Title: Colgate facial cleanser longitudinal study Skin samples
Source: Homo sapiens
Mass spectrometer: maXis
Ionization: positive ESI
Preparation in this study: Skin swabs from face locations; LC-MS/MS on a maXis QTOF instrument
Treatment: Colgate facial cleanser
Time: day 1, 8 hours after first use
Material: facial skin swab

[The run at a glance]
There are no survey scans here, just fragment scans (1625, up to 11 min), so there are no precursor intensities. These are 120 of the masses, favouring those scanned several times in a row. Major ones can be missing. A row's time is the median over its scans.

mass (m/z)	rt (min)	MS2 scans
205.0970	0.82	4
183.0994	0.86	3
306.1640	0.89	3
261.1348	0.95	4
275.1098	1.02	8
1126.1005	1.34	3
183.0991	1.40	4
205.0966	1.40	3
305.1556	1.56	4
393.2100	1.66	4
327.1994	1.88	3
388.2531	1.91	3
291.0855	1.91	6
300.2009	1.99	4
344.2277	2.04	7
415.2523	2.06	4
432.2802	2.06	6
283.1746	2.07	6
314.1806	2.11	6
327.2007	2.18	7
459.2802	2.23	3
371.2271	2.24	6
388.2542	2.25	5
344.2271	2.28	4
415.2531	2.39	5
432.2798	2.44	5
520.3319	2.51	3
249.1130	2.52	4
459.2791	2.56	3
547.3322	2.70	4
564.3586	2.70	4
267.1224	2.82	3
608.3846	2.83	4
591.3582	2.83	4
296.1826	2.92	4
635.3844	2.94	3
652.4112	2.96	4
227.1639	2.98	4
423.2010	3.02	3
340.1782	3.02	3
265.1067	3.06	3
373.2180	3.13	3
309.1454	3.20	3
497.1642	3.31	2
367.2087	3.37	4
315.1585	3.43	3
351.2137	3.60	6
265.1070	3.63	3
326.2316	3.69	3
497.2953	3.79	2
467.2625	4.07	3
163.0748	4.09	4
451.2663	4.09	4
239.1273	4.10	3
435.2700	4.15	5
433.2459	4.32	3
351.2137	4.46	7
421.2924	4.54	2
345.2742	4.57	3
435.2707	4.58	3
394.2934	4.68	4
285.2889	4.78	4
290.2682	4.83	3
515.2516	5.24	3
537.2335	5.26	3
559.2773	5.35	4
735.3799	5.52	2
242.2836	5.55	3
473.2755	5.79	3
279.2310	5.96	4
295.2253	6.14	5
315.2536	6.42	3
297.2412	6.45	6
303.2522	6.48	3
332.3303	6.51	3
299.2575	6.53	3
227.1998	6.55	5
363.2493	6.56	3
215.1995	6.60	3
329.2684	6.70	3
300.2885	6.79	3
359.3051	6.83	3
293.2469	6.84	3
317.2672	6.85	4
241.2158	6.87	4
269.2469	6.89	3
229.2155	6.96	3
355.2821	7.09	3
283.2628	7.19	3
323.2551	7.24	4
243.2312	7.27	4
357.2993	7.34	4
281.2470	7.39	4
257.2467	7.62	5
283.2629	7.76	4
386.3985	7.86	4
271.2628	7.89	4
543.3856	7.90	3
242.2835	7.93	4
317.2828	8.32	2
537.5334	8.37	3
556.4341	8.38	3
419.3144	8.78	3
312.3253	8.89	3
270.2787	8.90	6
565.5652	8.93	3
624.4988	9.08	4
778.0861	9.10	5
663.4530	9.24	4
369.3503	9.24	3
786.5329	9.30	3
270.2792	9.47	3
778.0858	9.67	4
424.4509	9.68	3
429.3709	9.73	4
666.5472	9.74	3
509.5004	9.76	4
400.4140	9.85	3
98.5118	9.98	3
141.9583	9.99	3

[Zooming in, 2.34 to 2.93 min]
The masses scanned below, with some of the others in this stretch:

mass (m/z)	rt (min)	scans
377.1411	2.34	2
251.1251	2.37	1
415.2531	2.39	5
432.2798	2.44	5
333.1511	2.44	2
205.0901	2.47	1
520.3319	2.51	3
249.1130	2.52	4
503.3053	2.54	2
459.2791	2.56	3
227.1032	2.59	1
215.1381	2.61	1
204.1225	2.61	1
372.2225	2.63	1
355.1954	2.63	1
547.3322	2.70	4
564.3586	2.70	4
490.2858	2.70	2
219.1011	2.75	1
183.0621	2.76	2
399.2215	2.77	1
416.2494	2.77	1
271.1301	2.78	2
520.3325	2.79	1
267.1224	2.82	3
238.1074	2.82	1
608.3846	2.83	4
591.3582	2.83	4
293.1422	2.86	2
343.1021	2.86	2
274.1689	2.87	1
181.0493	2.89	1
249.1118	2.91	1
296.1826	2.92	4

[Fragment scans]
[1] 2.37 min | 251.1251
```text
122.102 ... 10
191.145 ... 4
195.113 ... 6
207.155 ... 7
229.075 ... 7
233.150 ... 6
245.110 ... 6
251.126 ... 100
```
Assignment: Best ion formula, uncertain: C12H20NaO4+. This scan alone may not settle the call.

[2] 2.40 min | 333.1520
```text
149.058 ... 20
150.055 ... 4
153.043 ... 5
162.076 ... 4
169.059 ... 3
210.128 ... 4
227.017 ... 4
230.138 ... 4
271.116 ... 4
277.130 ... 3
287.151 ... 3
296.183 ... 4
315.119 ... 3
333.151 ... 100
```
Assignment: Best ion formula, uncertain: C18H22NO5+. The selected precursor is its M+1 isotope peak. Confidence 0.62.

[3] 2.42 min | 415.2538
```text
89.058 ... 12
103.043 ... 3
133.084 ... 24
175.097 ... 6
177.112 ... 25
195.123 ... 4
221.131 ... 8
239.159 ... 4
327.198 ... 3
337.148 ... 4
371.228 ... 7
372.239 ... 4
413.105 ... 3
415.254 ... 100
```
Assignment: [M+H]+ of C18H38O10, probably Nonaethylene glycol, OCCOCCOCCOCCOCCOCCOCCOCCOCCO.

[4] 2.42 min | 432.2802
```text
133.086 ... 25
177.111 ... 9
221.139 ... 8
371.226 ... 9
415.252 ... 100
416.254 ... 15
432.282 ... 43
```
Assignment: Appears at about the same time as scan 3, and the two masses fit one molecule, C18H38O10, as [M+H]+ there and [M+NH4]+ here. [M+NH4]+ of C18H38O10, probably Nonaethylene glycol, OCCOCCOCCOCCOCCOCCOCCOCCOCCO. Confidence 0.83. Class: Organooxygen compounds.
Peak assignments:
  432.282 C18H42NO10+ (precursor)
  415.252 C18H39O10+ loss of NH3
  371.226 C16H35O9+ (*OCCOCCOCCOCCOCCOCCOCCOCCO)
  221.139 C10H21O5+ (*CCOCCOCCOCCOCCO)
  177.111 C8H17O4+ (*CCOCCOCCOCCO)
  133.086 C6H13O3+ (*CCOCCOCCO)
Ranked candidates for C18H38O10 [M+NH4]+:
  0.83 Nonaethylene glycol, OCCOCCOCCOCCOCCOCCOCCOCCOCCO
  0.17 other

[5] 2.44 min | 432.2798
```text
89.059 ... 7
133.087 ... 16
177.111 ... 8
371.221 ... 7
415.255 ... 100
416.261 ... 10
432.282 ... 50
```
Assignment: Elutes with scan 3, and together they fit one molecule, C18H38O10, as [M+H]+ there and [M+NH4]+ here. [M+NH4]+ of C18H38O10, probably Nonaethylene glycol, OCCOCCOCCOCCOCCOCCOCCOCCOCCO. Confidence 0.83. Class: Organooxygen compounds.
Peak assignments:
  432.282 C18H42NO10+ (precursor)
  415.255 C18H39O10+ loss of NH3
  177.111 C8H17O4+ (*CCOCCOCCOCCO)
  133.087 C6H13O3+ (*CCOCCOCCO)
  89.059 C4H9O2+ (*CCOCCO)
Ranked candidates for C18H38O10 [M+NH4]+:
  0.83 Nonaethylene glycol, OCCOCCOCCOCCOCCOCCOCCOCCOCCO
  0.17 other

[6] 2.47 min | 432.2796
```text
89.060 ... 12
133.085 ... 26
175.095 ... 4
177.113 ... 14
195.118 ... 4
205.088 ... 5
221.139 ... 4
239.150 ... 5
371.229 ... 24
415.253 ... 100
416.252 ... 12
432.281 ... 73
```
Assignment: Appears at about the same time as scan 3, and the two masses fit one molecule, C18H38O10, as [M+H]+ there and [M+NH4]+ here. [M+NH4]+ of C18H38O10, probably Nonaethylene glycol, OCCOCCOCCOCCOCCOCCOCCOCCOCCO. Confidence 0.84. Class: Organooxygen compounds.
Peak assignments:
  432.281 C18H42NO10+ (precursor)
  415.253 C18H39O10+ loss of NH3
  371.229 C16H35O9+ (*OCCOCCOCCOCCOCCOCCOCCOCCO)
  239.150 C10H23O6+ (*OCCOCCOCCOCCOCCO)
  221.139 C10H21O5+ (*CCOCCOCCOCCOCCO)
  177.113 C8H17O4+ (*CCOCCOCCOCCO)
  133.085 C6H13O3+ (*CCOCCOCCO)
  89.060 C4H9O2+ (*CCOCCO)
Ranked candidates for C18H38O10 [M+NH4]+:
  0.84 Nonaethylene glycol, OCCOCCOCCOCCOCCOCCOCCOCCOCCO
  0.16 other

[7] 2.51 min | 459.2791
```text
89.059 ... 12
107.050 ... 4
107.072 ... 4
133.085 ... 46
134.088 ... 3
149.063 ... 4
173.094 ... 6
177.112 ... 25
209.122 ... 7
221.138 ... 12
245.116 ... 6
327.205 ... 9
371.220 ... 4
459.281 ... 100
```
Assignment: [M+H]+ of C20H42O11, probably decaethylene glycol, OCCOCCOCCOCCOCCOCCOCCOCCOCCOCCO. Confidence 0.83. Class: Organooxygen compounds.
Peak assignments:
  459.281 C20H43O11+ (precursor)
  245.116 C15H17O3+
  221.138 C10H21O5+ (*CCOCCOCCOCCOCCO)
  177.112 C8H17O4+ (*CCOCCOCCOCCO)
  133.085 C6H13O3+ (*CCOCCOCCO)
  107.050 C7H7O+
  89.059 C4H9O2+ (*CCOCCO)
Ranked candidates for C20H42O11 [M+H]+:
  0.83 decaethylene glycol, OCCOCCOCCOCCOCCOCCOCCOCCOCCOCCO
  0.17 other

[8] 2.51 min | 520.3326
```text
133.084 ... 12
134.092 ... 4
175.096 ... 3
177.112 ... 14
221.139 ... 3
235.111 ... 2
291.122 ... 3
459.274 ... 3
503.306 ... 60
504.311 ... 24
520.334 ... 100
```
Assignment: [M+NH4]+ of C22H46O12, probably undecaethylene glycol, OCCOCCOCCOCCOCCOCCOCCOCCOCCOCCOCCO. This scan alone may not settle the call. Confidence 0.85.
Peak assignments:
  520.334 C22H50NO12+ (precursor)
  503.306 C22H47O12+ loss of NH3
  235.111 C17H15O+
  221.139 C10H21O5+ (*CCOCCOCCOCCOCCO)
  177.112 C8H17O4+ (*CCOCCOCCOCCO)
  175.096 C8H15O4+
Ranked candidates for C22H46O12 [M+NH4]+:
  0.85 undecaethylene glycol, OCCOCCOCCOCCOCCOCCOCCOCCOCCOCCOCCO
  0.15 other

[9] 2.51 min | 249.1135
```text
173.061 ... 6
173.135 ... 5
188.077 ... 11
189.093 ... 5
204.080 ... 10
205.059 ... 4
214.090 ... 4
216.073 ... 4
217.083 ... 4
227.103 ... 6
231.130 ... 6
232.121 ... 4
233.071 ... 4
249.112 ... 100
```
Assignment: The ion is C14H17O4+. This scan alone may not settle the call.

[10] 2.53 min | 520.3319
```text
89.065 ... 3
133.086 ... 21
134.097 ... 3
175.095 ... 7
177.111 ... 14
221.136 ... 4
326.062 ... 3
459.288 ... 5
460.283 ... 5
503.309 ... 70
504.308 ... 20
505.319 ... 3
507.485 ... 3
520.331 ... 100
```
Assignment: [M+NH4]+ of C22H46O12; a weak lead is undecaethylene glycol, OCCOCCOCCOCCOCCOCCOCCOCCOCCOCCOCCO or something close to it. Confidence 0.58.
Peak assignments:
  520.331 C22H50NO12+ (precursor)
  503.309 C22H47O12+ loss of NH3
  177.111 C8H17O4+
  175.095 C8H15O4+
  133.086 C6H13O3+
Ranked candidates for C22H46O12 [M+NH4]+:
  0.34 undecaethylene glycol, OCCOCCOCCOCCOCCOCCOCCOCCOCCOCCOCCO
  0.66 other

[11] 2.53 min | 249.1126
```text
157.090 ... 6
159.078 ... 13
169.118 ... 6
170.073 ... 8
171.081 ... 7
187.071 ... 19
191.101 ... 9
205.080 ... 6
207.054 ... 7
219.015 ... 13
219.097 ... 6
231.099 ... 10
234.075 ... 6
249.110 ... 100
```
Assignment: Best ion formula, uncertain: C14H17O4+. This scan alone may not settle the call.

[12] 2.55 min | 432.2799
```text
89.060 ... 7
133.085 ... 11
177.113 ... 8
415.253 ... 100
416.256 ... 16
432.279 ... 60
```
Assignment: Comes out with scan 3, and the two masses fit one molecule, C18H38O10, as [M+H]+ there and [M+NH4]+ here. [M+NH4]+ of C18H38O10, probably Nonaethylene glycol, OCCOCCOCCOCCOCCOCCOCCOCCOCCO. Confidence 0.87. Class: Organooxygen compounds.
Peak assignments:
  432.279 C18H42NO10+ (precursor)
  415.253 C18H39O10+ loss of NH3
  177.113 C8H17O4+ (*CCOCCOCCOCCO)
  133.085 C6H13O3+ (*CCOCCOCCO)
  89.060 C4H9O2+ (*CCOCCO)
Ranked candidates for C18H38O10 [M+NH4]+:
  0.87 Nonaethylene glycol, OCCOCCOCCOCCOCCOCCOCCOCCOCCO
  0.13 other

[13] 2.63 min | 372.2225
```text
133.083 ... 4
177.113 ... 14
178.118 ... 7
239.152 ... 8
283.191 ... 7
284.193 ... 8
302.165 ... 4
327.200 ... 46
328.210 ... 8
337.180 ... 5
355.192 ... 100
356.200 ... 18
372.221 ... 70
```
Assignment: Precursor loses CH3NO to 327.200. Tentative formulas, best first: C19H34NO4S+, score 0.09.

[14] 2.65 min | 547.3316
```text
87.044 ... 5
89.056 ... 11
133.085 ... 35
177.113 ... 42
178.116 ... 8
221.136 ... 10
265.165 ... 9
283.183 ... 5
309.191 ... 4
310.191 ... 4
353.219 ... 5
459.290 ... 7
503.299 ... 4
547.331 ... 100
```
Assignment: Tentatively dodecaethylene glycol, OCCOCCOCCOCCOCCOCCOCCOCCOCCOCCOCCOCCO (C24H50O13, [M+H]+). Confidence 0.67. Class: Organooxygen compounds.
Peak assignments:
  547.331 C24H51O13+ (precursor)
  353.219 C16H33O8+ loss of C8H18O5
  309.191 C14H29O7+
  265.165 C12H25O6+
  221.136 C10H21O5+
  177.113 C8H17O4+
  133.085 C6H13O3+
  87.044 C4H7O2+
Ranked candidates for C24H50O13 [M+H]+:
  0.67 dodecaethylene glycol, OCCOCCOCCOCCOCCOCCOCCOCCOCCOCCOCCOCCO
  0.33 other

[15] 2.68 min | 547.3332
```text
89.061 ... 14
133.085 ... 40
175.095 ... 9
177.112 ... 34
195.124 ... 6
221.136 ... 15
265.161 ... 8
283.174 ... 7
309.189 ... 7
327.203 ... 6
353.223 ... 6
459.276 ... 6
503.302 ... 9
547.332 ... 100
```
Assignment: Tentatively dodecaethylene glycol, OCCOCCOCCOCCOCCOCCOCCOCCOCCOCCOCCOCCO (C24H50O13, [M+H]+). Confidence 0.67. Class: Organooxygen compounds.
Peak assignments:
  547.332 C24H51O13+ (precursor)
  503.302 C22H47O12+ loss of C2H4O
  459.276 C20H43O11+ loss of C4H8O2
  327.203 C14H31O8+
  309.189 C14H29O7+
  283.174 C12H27O7+
  177.112 C8H17O4+
  175.095 C8H15O4+
  133.085 C6H13O3+
  89.061 C4H9O2+
Ranked candidates for C24H50O13 [M+H]+:
  0.67 dodecaethylene glycol, OCCOCCOCCOCCOCCOCCOCCOCCOCCOCCOCCOCCO
  0.33 other

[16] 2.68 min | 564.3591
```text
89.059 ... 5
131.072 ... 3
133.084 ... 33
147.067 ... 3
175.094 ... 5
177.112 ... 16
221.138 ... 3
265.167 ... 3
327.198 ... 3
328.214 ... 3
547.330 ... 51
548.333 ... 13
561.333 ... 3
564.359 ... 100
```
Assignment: Comes out with scan 14, and together they fit one molecule, C24H50O13, as [M+H]+ there and [M+NH4]+ here. [M+NH4]+ of C24H50O13, probably dodecaethylene glycol, OCCOCCOCCOCCOCCOCCOCCOCCOCCOCCOCCOCCO. Confidence 0.80. Class: Organooxygen compounds.
Peak assignments:
  564.359 C24H54NO13+ (precursor)
  547.330 C24H51O13+ loss of NH3
  221.138 C10H21O5+ (*CCOCCOCCOCCOCCO)
  177.112 C8H17O4+ (*CCOCCOCCOCCO)
  133.084 C6H13O3+ (*CCOCCOCCO)
  89.059 C4H9O2+ (*CCOCCO)
Ranked candidates for C24H50O13 [M+NH4]+:
  0.80 dodecaethylene glycol, OCCOCCOCCOCCOCCOCCOCCOCCOCCOCCOCCOCCO
  0.20 other

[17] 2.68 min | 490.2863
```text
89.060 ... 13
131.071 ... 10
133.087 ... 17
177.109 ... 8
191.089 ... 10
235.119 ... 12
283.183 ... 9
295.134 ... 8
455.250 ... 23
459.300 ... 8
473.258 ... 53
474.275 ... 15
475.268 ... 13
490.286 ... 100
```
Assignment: Best ion formula, uncertain: C20H44NO12+. Another ion of the same compound would help confirm this. Confidence 0.65.
Peak assignments:
  490.286 C20H44NO12+ (precursor)
  473.258 C20H41O12+ loss of NH3
  455.250 C20H39O11+ loss of H2O + NH3
  133.087 C6H13O3+
  131.071 C6H11O3+
  89.060 C4H9O2+

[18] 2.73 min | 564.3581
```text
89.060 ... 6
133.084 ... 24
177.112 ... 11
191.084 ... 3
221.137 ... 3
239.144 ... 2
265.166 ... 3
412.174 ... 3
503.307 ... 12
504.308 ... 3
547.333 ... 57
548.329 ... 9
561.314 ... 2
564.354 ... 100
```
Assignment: Elutes with scan 14, and together they fit one molecule, C24H50O13, as [M+H]+ there and [M+NH4]+ here. [M+NH4]+ of C24H50O13, probably dodecaethylene glycol, OCCOCCOCCOCCOCCOCCOCCOCCOCCOCCOCCOCCO. Confidence 0.80. Class: Organooxygen compounds.
Peak assignments:
  564.354 C24H54NO13+ (precursor)
  548.329 C23H50NO13+ loss of CH4
  547.333 C24H51O13+ loss of NH3
  503.307 C22H47O12+ (*OCCOCCOCCOCCOCCOCCOCCOCCOCCOCCOCCO)
  239.144 C17H19O+
  221.137 C10H21O5+ (*CCOCCOCCOCCOCCO)
  191.084 C15H11+
  177.112 C8H17O4+ (*CCOCCOCCOCCO)
  89.060 C4H9O2+ (*CCOCCO)
Ranked candidates for C24H50O13 [M+NH4]+:
  0.80 dodecaethylene glycol, OCCOCCOCCOCCOCCOCCOCCOCCOCCOCCOCCOCCO
  0.20 other

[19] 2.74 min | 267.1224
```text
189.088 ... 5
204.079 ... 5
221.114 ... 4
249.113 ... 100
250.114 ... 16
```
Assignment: Best ion formula, uncertain: C14H19O5+. This scan alone may not settle the call. Confidence 0.75.
Peak assignments:
  249.113 C14H17O4+ loss of H2O

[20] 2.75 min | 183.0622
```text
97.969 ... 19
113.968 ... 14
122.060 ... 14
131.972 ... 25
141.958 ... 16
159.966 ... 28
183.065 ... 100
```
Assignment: Likely inorganic or metal-containing ion. Confidence 0.80.

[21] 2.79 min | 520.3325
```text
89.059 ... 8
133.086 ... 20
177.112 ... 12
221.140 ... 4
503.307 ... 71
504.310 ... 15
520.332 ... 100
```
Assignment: [M+NH4]+ of C22H46O12, probably undecaethylene glycol, OCCOCCOCCOCCOCCOCCOCCOCCOCCOCCOCCO. Confidence 0.86. Class: Organooxygen compounds.
Peak assignments:
  520.332 C22H50NO12+ (precursor)
  503.307 C22H47O12+ loss of NH3
  177.112 C8H17O4+ (*CCOCCOCCOCCO)
  133.086 C6H13O3+ (*CCOCCOCCO)
  89.059 C4H9O2+ (*CCOCCO)
Ranked candidates for C22H46O12 [M+NH4]+:
  0.86 undecaethylene glycol, OCCOCCOCCOCCOCCOCCOCCOCCOCCOCCOCCO
  0.14 other

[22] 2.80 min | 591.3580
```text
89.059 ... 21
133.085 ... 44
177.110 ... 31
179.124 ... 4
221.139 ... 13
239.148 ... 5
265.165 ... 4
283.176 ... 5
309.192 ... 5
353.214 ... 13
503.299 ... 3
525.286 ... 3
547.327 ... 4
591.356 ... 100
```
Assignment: [M+H]+ of C26H54O14, probably HO-PEG13-OH, OCCOCCOCCOCCOCCOCCOCCOCCOCCOCCOCCOCCOCCO. Confidence 0.88. Class: Organooxygen compounds.
Peak assignments:
  591.356 C26H55O14+ (precursor)
  547.327 C24H51O13+ loss of C2H4O
  525.286 C24H45O12+
  353.214 C16H33O8+ (*CCOCCOCCOCCOCCOCCOCCOCCO)
  309.192 C14H29O7+ (*CCOCCOCCOCCOCCOCCOCCO)
  283.176 C12H27O7+ (*OCCOCCOCCOCCOCCOCCO)
  265.165 C12H25O6+ (*CCOCCOCCOCCOCCOCCO)
  239.148 C10H23O6+ (*OCCOCCOCCOCCOCCO)
  221.139 C10H21O5+ (*CCOCCOCCOCCOCCO)
  133.085 C6H13O3+ (*CCOCCOCCO)
  89.059 C4H9O2+ (*CCOCCO)
Ranked candidates for C26H54O14 [M+H]+:
  0.88 HO-PEG13-OH, OCCOCCOCCOCCOCCOCCOCCOCCOCCOCCOCCOCCOCCO
  0.12 other

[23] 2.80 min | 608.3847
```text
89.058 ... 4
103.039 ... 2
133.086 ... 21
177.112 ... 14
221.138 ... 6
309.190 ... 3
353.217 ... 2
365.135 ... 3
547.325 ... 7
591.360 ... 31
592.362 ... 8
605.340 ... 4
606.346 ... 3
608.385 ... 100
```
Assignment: Appears at about the same time as scan 22, and together they fit one molecule, C26H54O14, as [M+H]+ there and [M+NH4]+ here. [M+NH4]+ of C26H54O14, probably HO-PEG13-OH, OCCOCCOCCOCCOCCOCCOCCOCCOCCOCCOCCOCCOCCO. Confidence 0.81. Class: Organooxygen compounds.
Peak assignments:
  608.385 C26H58NO14+ (precursor)
  591.360 C26H55O14+ loss of NH3
  309.190 C14H29O7+ (*CCOCCOCCOCCOCCOCCOCCO)
  221.138 C10H21O5+ (*CCOCCOCCOCCOCCO)
  177.112 C8H17O4+ (*CCOCCOCCOCCO)
  133.086 C6H13O3+ (*CCOCCOCCO)
  103.039 C4H7O3+
Ranked candidates for C26H54O14 [M+NH4]+:
  0.81 HO-PEG13-OH, OCCOCCOCCOCCOCCOCCOCCOCCOCCOCCOCCOCCOCCO
  0.19 other

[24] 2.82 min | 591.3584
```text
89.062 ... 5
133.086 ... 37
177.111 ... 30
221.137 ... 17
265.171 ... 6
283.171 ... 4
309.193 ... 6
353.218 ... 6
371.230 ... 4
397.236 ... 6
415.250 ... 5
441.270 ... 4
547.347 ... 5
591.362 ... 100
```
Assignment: [M+H]+ of C26H54O14, probably HO-PEG13-OH, OCCOCCOCCOCCOCCOCCOCCOCCOCCOCCOCCOCCOCCO. Confidence 0.83. Class: Organooxygen compounds.
Peak assignments:
  591.362 C26H55O14+ (precursor)
  441.270 C20H41O10+ (*CCOCCOCCOCCOCCOCCOCCOCCOCCOCCO)
  415.250 C18H39O10+ (*OCCOCCOCCOCCOCCOCCOCCOCCOCCO)
  371.230 C16H35O9+ (*OCCOCCOCCOCCOCCOCCOCCOCCO)
  353.218 C16H33O8+ (*CCOCCOCCOCCOCCOCCOCCOCCO)
  309.193 C14H29O7+ (*CCOCCOCCOCCOCCOCCOCCO)
  283.171 C19H23O2+
  221.137 C10H21O5+ (*CCOCCOCCOCCOCCO)
  177.111 C8H17O4+ (*CCOCCOCCOCCO)
  133.086 C6H13O3+ (*CCOCCOCCO)
Ranked candidates for C26H54O14 [M+H]+:
  0.83 HO-PEG13-OH, OCCOCCOCCOCCOCCOCCOCCOCCOCCOCCOCCOCCOCCO
  0.17 other

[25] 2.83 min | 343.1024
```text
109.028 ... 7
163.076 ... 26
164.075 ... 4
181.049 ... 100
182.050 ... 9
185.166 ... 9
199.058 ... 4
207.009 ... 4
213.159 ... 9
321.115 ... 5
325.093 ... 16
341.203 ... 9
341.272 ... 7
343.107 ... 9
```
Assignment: The ion is C15H19O9+. Confidence 0.99.
Peak assignments:
  325.093 C15H17O8+ loss of H2O
  199.058 C9H11O5+ loss of C6H8O4
  181.049 C9H9O4+ loss of C6H10O5
  163.076 C10H11O2+ loss of C5H8O7
  109.028 C6H5O2+

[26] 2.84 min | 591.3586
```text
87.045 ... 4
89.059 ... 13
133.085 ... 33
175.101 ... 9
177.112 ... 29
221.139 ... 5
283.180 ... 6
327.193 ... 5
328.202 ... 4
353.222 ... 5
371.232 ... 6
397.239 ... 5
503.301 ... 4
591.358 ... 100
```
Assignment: [M+H]+ of C26H54O14, probably HO-PEG13-OH, OCCOCCOCCOCCOCCOCCOCCOCCOCCOCCOCCOCCOCCO. Confidence 0.83. Class: Organooxygen compounds.
Peak assignments:
  591.358 C26H55O14+ (precursor)
  221.139 C10H21O5+ (*CCOCCOCCOCCOCCO)
  177.112 C8H17O4+ (*CCOCCOCCOCCO)
  133.085 C6H13O3+ (*CCOCCOCCO)
  89.059 C4H9O2+ (*CCOCCO)
  87.045 C4H7O2+
Ranked candidates for C26H54O14 [M+H]+:
  0.83 HO-PEG13-OH, OCCOCCOCCOCCOCCOCCOCCOCCOCCOCCOCCOCCOCCO
  0.17 other

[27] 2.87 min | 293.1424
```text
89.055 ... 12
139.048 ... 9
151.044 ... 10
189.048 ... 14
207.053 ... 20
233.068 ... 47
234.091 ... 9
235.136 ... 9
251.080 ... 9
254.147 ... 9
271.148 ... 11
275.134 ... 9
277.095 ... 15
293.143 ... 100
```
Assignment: Precursor loses H2O to 275.134.

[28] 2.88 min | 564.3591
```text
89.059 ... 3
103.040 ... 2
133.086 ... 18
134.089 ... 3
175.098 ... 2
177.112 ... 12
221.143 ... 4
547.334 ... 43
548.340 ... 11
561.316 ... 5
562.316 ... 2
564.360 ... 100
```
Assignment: This mass peaks at the same time as that of scan 14, and the two masses fit one molecule, C24H50O13, as [M+H]+ there and [M+NH4]+ here. [M+NH4]+ of C24H50O13, probably dodecaethylene glycol, OCCOCCOCCOCCOCCOCCOCCOCCOCCOCCOCCOCCO. Confidence 0.79. Class: Organooxygen compounds.
Peak assignments:
  564.360 C24H54NO13+ (precursor)
  547.334 C24H51O13+ loss of NH3
  177.112 C8H17O4+ (*CCOCCOCCOCCO)
  175.098 C8H15O4+
  133.086 C6H13O3+ (*CCOCCOCCO)
  103.040 C4H7O3+
  89.059 C4H9O2+ (*CCOCCO)
Ranked candidates for C24H50O13 [M+NH4]+:
  0.79 dodecaethylene glycol, OCCOCCOCCOCCOCCOCCOCCOCCOCCOCCOCCOCCO
  0.21 other

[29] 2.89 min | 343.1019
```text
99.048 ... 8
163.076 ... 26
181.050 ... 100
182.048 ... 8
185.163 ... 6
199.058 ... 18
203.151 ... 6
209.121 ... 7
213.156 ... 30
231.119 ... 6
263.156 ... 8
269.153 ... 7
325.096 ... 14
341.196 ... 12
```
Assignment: Best ion formula, uncertain: C15H19O9+. Confidence 0.58.
Peak assignments:
  199.058 C9H11O5+ loss of C6H8O4
  181.050 C9H9O4+ loss of C6H10O5
  163.076 C10H11O2+ loss of C5H8O7

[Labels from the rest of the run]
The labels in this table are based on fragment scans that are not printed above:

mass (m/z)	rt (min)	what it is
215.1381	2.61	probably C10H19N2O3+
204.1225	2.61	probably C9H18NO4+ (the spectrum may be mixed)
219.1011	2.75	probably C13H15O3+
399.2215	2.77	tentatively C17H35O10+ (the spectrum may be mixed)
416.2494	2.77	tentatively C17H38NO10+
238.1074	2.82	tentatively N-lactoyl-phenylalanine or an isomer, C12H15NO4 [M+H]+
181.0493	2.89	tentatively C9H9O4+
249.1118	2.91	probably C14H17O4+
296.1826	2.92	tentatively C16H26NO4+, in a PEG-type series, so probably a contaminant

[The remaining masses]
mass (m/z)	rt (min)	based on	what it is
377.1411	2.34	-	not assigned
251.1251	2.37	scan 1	tentatively C12H20NaO4+
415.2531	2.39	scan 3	likely Nonaethylene glycol, C18H38O10 [M+H]+, usually a lab contaminant
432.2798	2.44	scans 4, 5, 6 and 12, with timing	probably [M+NH4]+ of the molecule that gives 415.2531 (likely Nonaethylene glycol), usually a lab contaminant
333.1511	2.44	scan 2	perhaps an isotope peak of C18H22NO5+
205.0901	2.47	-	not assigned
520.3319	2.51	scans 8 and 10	likely undecaethylene glycol, C22H46O12 [M+NH4]+, usually a lab contaminant
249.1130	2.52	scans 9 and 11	probably C14H17O4+
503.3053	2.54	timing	probably [M+H]+ of the molecule that gives 520.3319 (likely undecaethylene glycol), usually a lab contaminant
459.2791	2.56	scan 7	likely decaethylene glycol, C20H42O11 [M+H]+, usually a lab contaminant
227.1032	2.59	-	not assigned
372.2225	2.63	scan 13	not assigned
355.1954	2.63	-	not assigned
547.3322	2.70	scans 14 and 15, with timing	probably [M+H]+ of the molecule that gives 564.3586 (likely dodecaethylene glycol), usually a lab contaminant
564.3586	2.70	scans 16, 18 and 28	likely dodecaethylene glycol, C24H50O13 [M+NH4]+, usually a lab contaminant
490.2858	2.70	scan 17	tentatively C20H44NO12+
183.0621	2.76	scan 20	probably an inorganic or metal-containing ion
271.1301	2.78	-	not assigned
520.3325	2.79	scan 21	likely undecaethylene glycol, C22H46O12 [M+NH4]+, usually a lab contaminant
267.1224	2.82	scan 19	tentatively C14H19O5+
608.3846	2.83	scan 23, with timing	probably [M+NH4]+ of the molecule that gives 591.3582 (likely HO-PEG13-OH), usually a lab contaminant
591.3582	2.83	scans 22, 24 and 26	likely HO-PEG13-OH, C26H54O14 [M+H]+, usually a lab contaminant
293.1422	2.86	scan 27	not assigned
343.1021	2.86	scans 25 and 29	C15H19O9+
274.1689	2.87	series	likely a PEG-type polymer or detergent, one of a series with steps of C2H4O

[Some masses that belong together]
- At 2.39 min, 2 masses probably come from one molecule, likely Nonaethylene glycol (C18H38O10), usually a lab contaminant: 415.2531 [M+H]+ and 432.2798 [M+NH4]+.
- At 2.51 min, 2 masses probably come from one molecule, likely undecaethylene glycol (C22H46O12), usually a lab contaminant: 520.3319 [M+NH4]+ and 503.3053 [M+H]+.
- At 2.70 min, 2 masses probably come from one molecule, likely dodecaethylene glycol (C24H50O13), usually a lab contaminant: 564.3586 [M+NH4]+ and 547.3322 [M+H]+.
- At 2.83 min, 2 masses probably come from one molecule, likely HO-PEG13-OH (C26H54O14), usually a lab contaminant: 591.3582 [M+H]+ and 608.3846 [M+NH4]+.